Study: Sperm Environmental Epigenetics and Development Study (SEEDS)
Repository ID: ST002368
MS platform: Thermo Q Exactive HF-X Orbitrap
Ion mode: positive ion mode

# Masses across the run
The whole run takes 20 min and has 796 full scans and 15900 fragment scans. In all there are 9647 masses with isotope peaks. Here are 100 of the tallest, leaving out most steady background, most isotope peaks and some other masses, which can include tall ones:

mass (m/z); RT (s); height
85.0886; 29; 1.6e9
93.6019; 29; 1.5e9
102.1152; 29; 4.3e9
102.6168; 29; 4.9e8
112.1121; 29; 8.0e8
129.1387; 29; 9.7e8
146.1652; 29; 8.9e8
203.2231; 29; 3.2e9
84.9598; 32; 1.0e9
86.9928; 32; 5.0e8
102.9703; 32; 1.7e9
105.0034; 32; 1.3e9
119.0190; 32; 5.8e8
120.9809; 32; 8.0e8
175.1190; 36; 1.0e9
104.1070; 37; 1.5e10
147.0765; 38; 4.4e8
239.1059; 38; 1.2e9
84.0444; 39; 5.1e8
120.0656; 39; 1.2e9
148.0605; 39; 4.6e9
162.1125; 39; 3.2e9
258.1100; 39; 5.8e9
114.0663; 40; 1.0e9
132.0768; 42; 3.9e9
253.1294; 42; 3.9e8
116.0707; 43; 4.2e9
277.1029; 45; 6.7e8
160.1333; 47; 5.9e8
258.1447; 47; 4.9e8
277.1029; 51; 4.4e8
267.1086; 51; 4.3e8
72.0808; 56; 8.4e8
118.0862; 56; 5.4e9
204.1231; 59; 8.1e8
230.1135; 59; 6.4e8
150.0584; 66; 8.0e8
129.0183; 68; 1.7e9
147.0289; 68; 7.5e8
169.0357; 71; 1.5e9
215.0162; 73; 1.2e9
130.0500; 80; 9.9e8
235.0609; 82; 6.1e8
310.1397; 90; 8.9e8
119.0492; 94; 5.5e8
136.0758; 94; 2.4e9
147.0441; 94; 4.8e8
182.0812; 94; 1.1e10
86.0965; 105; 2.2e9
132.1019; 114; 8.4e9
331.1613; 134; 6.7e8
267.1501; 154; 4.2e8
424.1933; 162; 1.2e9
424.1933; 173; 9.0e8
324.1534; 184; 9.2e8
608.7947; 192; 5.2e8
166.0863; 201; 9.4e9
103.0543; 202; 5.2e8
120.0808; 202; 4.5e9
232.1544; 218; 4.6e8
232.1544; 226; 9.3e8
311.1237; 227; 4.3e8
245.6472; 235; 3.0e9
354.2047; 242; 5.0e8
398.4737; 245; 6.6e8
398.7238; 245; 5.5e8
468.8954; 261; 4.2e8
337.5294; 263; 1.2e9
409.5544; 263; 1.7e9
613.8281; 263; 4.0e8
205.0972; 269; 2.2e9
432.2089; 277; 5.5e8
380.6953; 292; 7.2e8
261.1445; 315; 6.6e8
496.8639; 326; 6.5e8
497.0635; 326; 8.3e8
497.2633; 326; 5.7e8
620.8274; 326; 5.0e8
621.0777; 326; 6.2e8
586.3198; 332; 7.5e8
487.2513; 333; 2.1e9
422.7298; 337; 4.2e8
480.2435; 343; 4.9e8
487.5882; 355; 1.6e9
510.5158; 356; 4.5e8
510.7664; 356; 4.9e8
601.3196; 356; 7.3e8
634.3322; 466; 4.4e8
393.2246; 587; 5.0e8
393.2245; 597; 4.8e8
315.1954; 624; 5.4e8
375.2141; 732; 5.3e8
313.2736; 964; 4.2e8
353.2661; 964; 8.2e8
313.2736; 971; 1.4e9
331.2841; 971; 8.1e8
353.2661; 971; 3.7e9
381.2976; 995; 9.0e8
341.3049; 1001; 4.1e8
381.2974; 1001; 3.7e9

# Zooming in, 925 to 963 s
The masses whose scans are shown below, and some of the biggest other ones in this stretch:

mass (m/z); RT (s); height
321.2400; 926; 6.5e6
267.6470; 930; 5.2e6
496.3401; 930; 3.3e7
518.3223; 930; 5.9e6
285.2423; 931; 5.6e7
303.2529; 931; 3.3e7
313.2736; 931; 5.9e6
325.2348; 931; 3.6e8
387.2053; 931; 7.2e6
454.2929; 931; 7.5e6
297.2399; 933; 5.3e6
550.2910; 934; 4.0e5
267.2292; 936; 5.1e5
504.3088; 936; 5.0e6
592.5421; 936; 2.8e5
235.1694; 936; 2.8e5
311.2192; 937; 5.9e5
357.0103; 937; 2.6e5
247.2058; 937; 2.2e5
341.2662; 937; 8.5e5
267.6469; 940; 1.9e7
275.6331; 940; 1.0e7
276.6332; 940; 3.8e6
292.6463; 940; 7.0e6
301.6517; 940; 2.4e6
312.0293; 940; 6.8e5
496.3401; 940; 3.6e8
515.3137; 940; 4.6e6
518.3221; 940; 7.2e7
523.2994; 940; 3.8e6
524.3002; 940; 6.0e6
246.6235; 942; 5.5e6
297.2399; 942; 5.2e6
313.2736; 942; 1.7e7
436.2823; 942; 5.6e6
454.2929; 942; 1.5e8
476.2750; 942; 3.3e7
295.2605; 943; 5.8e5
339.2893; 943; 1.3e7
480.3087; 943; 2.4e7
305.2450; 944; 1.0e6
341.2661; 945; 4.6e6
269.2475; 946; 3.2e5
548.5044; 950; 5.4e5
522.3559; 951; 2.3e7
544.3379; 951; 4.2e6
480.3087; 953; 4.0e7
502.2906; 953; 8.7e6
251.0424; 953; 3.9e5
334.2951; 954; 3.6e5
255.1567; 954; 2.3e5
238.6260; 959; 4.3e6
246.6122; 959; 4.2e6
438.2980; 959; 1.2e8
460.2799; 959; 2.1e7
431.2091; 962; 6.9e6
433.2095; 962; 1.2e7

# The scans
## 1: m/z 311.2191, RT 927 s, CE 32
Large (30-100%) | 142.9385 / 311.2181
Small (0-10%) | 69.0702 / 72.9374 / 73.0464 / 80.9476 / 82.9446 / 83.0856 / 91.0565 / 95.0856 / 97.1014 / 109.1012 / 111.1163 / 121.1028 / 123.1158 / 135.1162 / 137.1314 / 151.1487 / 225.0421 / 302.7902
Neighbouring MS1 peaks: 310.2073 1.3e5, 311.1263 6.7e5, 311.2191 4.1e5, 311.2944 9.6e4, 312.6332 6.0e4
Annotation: Tentative composition C16H32NaO4+. A better scan would help confirm this. The spectrum may be mixed.

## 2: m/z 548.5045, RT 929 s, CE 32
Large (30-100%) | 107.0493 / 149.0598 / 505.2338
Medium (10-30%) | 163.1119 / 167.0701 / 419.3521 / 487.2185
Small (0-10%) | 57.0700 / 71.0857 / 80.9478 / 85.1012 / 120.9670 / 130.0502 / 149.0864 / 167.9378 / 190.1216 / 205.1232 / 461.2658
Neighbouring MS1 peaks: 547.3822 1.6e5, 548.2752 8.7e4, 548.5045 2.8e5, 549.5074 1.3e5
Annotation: [M+NH4]+ of C35H62O3; probably Irganox 1076, CCCCCCCCCCCCCCCCCCOC(=O)CCc1cc(C(C)(C)C)c(O)c(C(C)(C)C)c1 or a near isomer. Likely class: Fatty Acyls.
Assigned peaks:
  m/z 57.0700 C4H9+
  m/z 71.0857 C5H11+
  m/z 85.1012 C6H13+
  m/z 107.0493 C7H7O+
  m/z 149.0598 C9H9O2+
  m/z 163.1119 C11H15O+
  m/z 167.0701 C9H11O3+
  m/z 205.1232 C13H17O2+
  m/z 419.3521 C27H47O3+

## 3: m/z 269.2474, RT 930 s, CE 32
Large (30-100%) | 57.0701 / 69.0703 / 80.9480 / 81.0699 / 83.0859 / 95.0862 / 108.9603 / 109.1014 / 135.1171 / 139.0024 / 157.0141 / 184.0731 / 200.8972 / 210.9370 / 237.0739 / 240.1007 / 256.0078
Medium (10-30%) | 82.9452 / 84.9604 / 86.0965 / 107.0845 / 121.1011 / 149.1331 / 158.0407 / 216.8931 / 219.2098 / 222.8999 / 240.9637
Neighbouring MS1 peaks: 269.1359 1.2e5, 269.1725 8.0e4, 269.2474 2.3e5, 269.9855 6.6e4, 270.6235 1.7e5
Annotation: Small ions: 109.1014 C8H13+, 95.0862 C7H11+, 83.0859 C6H11+, 81.0699 C6H9+, 69.0703 C5H9+, 57.0701 C4H9+. The spectrum may be mixed.

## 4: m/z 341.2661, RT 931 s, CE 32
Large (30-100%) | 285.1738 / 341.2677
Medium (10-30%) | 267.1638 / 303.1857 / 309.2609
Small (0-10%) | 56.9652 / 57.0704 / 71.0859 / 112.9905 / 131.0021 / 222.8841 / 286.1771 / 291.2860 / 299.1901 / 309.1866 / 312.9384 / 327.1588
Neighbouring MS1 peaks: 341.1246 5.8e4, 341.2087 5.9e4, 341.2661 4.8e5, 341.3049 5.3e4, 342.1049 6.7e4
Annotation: Tentative composition C18H38NaO4+. May be an in-source fragment. Much of the strong signal is not assigned to this ion.

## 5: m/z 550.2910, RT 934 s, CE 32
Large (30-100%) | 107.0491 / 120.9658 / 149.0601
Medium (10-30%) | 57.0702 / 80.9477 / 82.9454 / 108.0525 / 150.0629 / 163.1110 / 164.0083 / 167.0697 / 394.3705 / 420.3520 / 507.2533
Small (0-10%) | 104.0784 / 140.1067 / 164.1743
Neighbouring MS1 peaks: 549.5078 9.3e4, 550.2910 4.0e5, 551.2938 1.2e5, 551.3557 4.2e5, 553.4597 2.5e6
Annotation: A weak lead: LPE 22:5, C27H46NO7P, [M+Na]+. This ion alone may not settle the call.
Assigned peaks:
  m/z 57.0702 C4H9+
  m/z 107.0491 C7H7O+
  m/z 140.1067 C8H14NO+
  m/z 149.0601 C9H9O2+
  m/z 163.1110 C11H15O+
  m/z 164.0083 C2H8NNaO4P+
  m/z 167.0697 C9H11O3+

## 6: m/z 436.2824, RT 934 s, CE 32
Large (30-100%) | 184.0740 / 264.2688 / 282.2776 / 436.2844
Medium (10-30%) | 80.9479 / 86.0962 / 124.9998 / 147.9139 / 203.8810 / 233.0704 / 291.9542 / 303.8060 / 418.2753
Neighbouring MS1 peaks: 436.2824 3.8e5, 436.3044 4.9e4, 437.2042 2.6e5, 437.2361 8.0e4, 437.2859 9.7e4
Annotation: A weak lead: PE O-16:0, C21H44NO7P, [M+H-H2O]+. This ion alone may not settle the call.
Assigned peaks:
  m/z 86.0962 C5H12N+
  m/z 124.9998 C2H6O4P+
  m/z 184.0740 C5H15NO4P+
  m/z 264.2688 C18H34N+
  m/z 436.2844 C21H43NO6P+ (precursor)

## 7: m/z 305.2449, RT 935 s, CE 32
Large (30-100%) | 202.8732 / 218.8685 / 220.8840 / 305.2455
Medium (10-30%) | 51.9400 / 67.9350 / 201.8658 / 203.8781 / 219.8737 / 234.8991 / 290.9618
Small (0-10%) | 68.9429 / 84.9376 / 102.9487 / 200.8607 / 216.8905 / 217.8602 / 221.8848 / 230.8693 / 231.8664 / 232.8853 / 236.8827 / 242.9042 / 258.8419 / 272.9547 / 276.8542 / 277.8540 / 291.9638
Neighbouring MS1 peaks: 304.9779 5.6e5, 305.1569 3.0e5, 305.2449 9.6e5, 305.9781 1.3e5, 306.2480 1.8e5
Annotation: Ion formula C18H34NaO2+; adduct and structure open. This ion alone may not settle the call. Much of the strong signal is not assigned to this ion. The spectrum may be mixed.

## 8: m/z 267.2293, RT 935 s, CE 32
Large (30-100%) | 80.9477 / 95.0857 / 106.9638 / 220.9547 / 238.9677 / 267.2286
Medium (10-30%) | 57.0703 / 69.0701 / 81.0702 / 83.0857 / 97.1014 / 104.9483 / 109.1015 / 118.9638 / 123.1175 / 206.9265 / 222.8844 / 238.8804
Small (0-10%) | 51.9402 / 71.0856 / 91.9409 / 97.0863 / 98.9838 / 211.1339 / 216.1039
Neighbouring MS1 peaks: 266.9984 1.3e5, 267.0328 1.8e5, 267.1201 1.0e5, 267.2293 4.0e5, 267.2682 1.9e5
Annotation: Small ions: 71.0856 C5H11+, 57.0703 C4H9+. The spectrum may be mixed.

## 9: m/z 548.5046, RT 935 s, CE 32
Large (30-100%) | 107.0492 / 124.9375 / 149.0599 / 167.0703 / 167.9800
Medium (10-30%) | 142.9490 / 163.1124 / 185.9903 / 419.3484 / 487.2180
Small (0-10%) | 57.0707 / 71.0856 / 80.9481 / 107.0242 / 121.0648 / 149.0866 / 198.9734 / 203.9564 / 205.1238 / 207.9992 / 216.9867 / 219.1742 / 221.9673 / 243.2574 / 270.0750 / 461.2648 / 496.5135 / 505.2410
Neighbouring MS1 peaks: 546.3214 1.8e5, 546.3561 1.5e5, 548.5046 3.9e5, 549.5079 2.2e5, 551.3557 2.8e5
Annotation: Tentatively Irganox 1076, CCCCCCCCCCCCCCCCCCOC(=O)CCc1cc(C(C)(C)C)c(O)c(C(C)(C)C)c1 or a related isomer (C35H62O3, [M+NH4]+). Likely class: Fatty Acyls. A better scan would help confirm this.
Assigned peaks:
  m/z 57.0707 C4H9+
  m/z 107.0492 C7H7O+
  m/z 121.0648 C8H9O+
  m/z 149.0599 C9H9O2+
  m/z 163.1124 C11H15O+
  m/z 167.0703 C9H11O3+

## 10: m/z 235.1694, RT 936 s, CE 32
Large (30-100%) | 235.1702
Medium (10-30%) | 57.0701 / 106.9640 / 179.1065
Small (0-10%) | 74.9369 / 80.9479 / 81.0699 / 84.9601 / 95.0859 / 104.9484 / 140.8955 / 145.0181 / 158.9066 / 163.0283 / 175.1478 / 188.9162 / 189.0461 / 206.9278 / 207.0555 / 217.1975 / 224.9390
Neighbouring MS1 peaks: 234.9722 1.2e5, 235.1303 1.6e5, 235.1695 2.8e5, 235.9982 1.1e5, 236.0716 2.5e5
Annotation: Ion formula C15H23O2+; adduct and structure open. The spectrum may be mixed.

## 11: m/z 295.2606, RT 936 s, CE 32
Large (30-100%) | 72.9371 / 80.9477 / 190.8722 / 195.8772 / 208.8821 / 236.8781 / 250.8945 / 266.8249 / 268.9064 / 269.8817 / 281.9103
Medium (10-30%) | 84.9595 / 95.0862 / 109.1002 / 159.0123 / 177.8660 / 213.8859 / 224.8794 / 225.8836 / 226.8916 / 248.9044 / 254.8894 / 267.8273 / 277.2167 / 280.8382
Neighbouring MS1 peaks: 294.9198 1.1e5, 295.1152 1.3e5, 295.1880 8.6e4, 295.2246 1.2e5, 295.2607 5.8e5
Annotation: Reads as inorganic or metal-containing ion. The spectrum may be mixed.

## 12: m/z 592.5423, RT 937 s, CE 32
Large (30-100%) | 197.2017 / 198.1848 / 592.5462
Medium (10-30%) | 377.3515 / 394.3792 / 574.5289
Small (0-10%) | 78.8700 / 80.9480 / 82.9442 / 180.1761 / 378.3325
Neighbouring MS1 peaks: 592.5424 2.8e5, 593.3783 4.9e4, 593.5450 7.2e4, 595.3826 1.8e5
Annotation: Ranked ion formulas (unconfirmed): C36H70N3O3+ 0.13.

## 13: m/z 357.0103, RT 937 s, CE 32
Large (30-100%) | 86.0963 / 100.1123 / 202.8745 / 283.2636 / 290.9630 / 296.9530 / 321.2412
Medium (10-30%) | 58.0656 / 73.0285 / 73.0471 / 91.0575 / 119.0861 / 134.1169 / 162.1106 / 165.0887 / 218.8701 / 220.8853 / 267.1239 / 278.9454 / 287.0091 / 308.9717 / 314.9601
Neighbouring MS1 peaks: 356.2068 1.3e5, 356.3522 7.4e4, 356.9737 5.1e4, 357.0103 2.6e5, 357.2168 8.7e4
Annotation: Reads as inorganic or metal-containing ion. The spectrum may be mixed.

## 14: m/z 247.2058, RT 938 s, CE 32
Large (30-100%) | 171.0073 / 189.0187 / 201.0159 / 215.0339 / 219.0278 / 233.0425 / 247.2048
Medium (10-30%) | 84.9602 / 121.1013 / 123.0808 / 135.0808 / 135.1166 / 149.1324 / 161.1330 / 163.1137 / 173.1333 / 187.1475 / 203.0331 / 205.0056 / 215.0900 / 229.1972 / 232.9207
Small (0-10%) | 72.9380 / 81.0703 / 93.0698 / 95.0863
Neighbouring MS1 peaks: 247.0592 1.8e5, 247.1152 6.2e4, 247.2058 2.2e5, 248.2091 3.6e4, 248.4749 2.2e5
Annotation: Tentative composition C17H27O+. The call may need more than this one scan. Much of the strong signal is not assigned to this ion. The spectrum may be mixed.

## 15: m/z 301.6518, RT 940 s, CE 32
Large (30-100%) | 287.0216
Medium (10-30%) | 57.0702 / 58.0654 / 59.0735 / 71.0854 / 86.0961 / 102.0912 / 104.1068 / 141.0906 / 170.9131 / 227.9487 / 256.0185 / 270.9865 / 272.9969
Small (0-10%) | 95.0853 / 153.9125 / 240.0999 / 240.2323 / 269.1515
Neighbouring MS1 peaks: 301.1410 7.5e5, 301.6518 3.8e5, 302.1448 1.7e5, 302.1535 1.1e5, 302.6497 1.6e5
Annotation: Small ions: 95.0853 C7H11+, 86.0961 C5H12N+, 71.0854 C5H11+, 58.0654 C3H8N+, 57.0702 C4H9+. The spectrum may be mixed.

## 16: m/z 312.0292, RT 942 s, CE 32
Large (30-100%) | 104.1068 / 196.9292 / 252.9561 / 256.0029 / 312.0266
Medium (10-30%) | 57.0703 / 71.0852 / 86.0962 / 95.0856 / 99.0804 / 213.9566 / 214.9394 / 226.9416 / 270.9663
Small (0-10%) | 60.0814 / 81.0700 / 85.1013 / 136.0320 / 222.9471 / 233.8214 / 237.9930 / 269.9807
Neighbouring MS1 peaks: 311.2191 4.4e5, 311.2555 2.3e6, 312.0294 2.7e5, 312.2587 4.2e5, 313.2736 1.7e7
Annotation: Losses from the precursor: C3H9N to 252.9561. Small ions: 104.1068 C5H14NO+, 99.0804 C6H11O+, 95.0856 C7H11+, 86.0962 C5H12N+, 85.1013 C6H13+, 81.0700 C6H9+, 71.0852 C5H11+, 60.0814 C3H10N+, 57.0703 C4H9+. The spectrum may be mixed.

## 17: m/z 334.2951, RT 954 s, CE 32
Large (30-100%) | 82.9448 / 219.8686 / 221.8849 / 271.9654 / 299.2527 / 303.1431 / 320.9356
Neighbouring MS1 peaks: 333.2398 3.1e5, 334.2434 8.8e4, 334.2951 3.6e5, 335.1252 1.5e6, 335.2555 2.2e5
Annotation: Ion formula C18H40NO4+; adduct and structure open. This ion alone may not settle the call. Much of the strong signal is not assigned to this ion.

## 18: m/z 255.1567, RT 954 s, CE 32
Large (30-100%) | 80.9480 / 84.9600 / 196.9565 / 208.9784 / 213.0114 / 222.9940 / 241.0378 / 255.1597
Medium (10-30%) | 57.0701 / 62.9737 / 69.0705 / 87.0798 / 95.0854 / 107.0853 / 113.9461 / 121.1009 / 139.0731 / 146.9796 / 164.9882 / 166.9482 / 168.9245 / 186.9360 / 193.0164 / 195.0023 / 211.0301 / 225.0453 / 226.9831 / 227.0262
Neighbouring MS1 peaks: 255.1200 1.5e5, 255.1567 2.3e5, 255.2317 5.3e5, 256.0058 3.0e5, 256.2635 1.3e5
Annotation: Small ions: 69.0705 C5H9+, 57.0701 C4H9+. The spectrum may be mixed.

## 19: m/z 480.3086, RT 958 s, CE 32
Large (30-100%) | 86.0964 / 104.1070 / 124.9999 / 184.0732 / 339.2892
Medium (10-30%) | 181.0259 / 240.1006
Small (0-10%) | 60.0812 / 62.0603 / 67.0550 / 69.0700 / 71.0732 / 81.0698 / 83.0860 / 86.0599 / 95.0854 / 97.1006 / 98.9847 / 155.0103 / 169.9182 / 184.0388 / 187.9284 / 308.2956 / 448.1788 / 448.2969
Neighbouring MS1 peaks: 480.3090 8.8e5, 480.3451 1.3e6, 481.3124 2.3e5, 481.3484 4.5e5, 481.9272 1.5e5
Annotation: Ion formula C23H47NO7P+; adduct and structure open.
Assigned peaks:
  m/z 60.0812 C3H10N+
  m/z 62.0603 C2H8NO+
  m/z 86.0599 C4H8NO+
  m/z 86.0964 C5H12N+
  m/z 104.1070 C5H14NO+
  m/z 124.9999 C2H6O4P+
  m/z 181.0259 C5H10O5P+
  m/z 184.0732 C5H15NO4P+
  m/z 240.1006 C8H19NO5P+
  m/z 308.2956 C20H38NO+
  m/z 339.2892 C21H39O3+

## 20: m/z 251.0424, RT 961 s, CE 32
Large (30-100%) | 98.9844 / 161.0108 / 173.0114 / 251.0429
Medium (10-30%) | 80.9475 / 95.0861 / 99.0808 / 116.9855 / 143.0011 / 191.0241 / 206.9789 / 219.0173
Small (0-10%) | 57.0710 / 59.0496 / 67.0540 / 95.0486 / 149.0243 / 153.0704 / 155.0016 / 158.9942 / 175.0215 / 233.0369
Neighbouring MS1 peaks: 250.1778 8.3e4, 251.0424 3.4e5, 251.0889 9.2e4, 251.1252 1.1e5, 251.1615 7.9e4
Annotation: Reads as metal adduct ion. The spectrum may be mixed.

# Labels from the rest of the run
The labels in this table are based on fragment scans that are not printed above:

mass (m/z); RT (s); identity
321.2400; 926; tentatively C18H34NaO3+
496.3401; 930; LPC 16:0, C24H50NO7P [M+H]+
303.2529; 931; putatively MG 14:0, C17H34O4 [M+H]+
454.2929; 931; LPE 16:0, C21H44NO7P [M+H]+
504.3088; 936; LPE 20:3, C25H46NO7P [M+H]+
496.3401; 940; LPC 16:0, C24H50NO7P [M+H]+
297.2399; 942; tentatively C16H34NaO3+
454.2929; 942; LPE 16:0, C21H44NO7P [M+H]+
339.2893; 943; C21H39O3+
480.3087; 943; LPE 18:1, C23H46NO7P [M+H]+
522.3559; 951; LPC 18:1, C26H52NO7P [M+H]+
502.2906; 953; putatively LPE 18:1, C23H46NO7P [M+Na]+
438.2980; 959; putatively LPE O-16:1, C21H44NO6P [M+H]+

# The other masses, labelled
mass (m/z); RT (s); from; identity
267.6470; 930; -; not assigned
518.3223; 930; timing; probably [M+Na]+ of the molecule that gives 496.3401 (LPC 16:0)
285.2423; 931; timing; probably [M+H-H2O]+ of the molecule that gives 303.2529 (putatively MG 14:0)
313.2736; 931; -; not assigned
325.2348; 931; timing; probably [M+Na]+ of the molecule that gives 303.2529 (putatively MG 14:0)
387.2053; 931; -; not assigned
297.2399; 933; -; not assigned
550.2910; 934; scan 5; tentatively LPE 22:5, C27H46NO7P [M+Na]+
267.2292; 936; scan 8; not assigned
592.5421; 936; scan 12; not assigned
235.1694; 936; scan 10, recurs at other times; probably C15H23O2+ (the spectrum may be mixed) (perhaps background, or a peak's tail)
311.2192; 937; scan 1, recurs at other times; tentatively C16H32NaO4+ (the spectrum may be mixed) (perhaps background, or a peak's tail)
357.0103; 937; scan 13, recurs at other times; probably an inorganic or metal-containing ion (perhaps background, or a peak's tail)
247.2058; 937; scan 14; tentatively C17H27O+ (the spectrum may be mixed)
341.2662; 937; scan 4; tentatively C18H38NaO4+ (the spectrum may be mixed)
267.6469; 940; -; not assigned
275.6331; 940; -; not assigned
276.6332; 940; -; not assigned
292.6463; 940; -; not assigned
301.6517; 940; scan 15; not assigned
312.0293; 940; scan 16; not assigned
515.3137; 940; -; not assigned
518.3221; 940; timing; probably [M+Na]+ of the molecule that gives 496.3401 (LPC 16:0)
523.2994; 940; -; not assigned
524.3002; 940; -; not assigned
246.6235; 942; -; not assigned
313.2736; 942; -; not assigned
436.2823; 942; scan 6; tentatively PE O-16:0, C21H44NO7P [M+H-H2O]+
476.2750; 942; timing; probably [M+Na]+ of the molecule that gives 454.2929 (LPE 16:0)
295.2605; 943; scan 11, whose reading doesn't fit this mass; not assigned
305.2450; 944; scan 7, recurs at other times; probably C18H34NaO2+ (the spectrum may be mixed) (perhaps background, or a peak's tail)
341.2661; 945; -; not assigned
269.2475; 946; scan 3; not assigned
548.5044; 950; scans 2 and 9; likely Irganox 1076 or an isomer, C35H62O3 [M+NH4]+, usually a lab contaminant
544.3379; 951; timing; probably [M+Na]+ of the molecule that gives 522.3559 (LPC 18:1)
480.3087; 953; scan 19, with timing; probably [M+H]+ of the molecule that gives 502.2906 (putatively LPE 18:1)
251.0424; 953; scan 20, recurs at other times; probably a metal adduct ion (perhaps background, or a peak's tail)
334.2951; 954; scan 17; probably C18H40NO4+ (the spectrum may be mixed)
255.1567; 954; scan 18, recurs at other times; not assigned (perhaps background, or a peak's tail)
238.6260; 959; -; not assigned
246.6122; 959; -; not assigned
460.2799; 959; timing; probably [M+Na]+ of the molecule that gives 438.2980 (putatively LPE O-16:1)
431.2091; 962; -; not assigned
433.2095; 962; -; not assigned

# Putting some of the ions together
- At 930 s, 2 masses probably come from one molecule, LPC 16:0 (C24H50NO7P): 496.3401 [M+H]+ and 518.3223 [M+Na]+.
- At 931 s, 3 masses probably come from one molecule, putatively MG 14:0 (C17H34O4): 303.2529 [M+H]+, 325.2348 [M+Na]+ and 285.2423 [M+H-H2O]+.
- At 940 s, 2 masses probably come from one molecule, LPC 16:0 (C24H50NO7P): 496.3401 [M+H]+ and 518.3221 [M+Na]+.
- At 942 s, 2 masses probably come from one molecule, LPE 16:0 (C21H44NO7P): 454.2929 [M+H]+ and 476.2750 [M+Na]+.
- At 951 s, 2 masses probably come from one molecule, LPC 18:1 (C26H52NO7P): 522.3559 [M+H]+ and 544.3379 [M+Na]+.
- At 953 s, 2 masses probably come from one molecule, putatively LPE 18:1 (C23H46NO7P): 502.2906 [M+Na]+ and 480.3087 [M+H]+.
- At 959 s, 2 masses probably come from one molecule, putatively LPE O-16:1 (C21H44NO6P): 438.2980 [M+H]+ and 460.2799 [M+Na]+.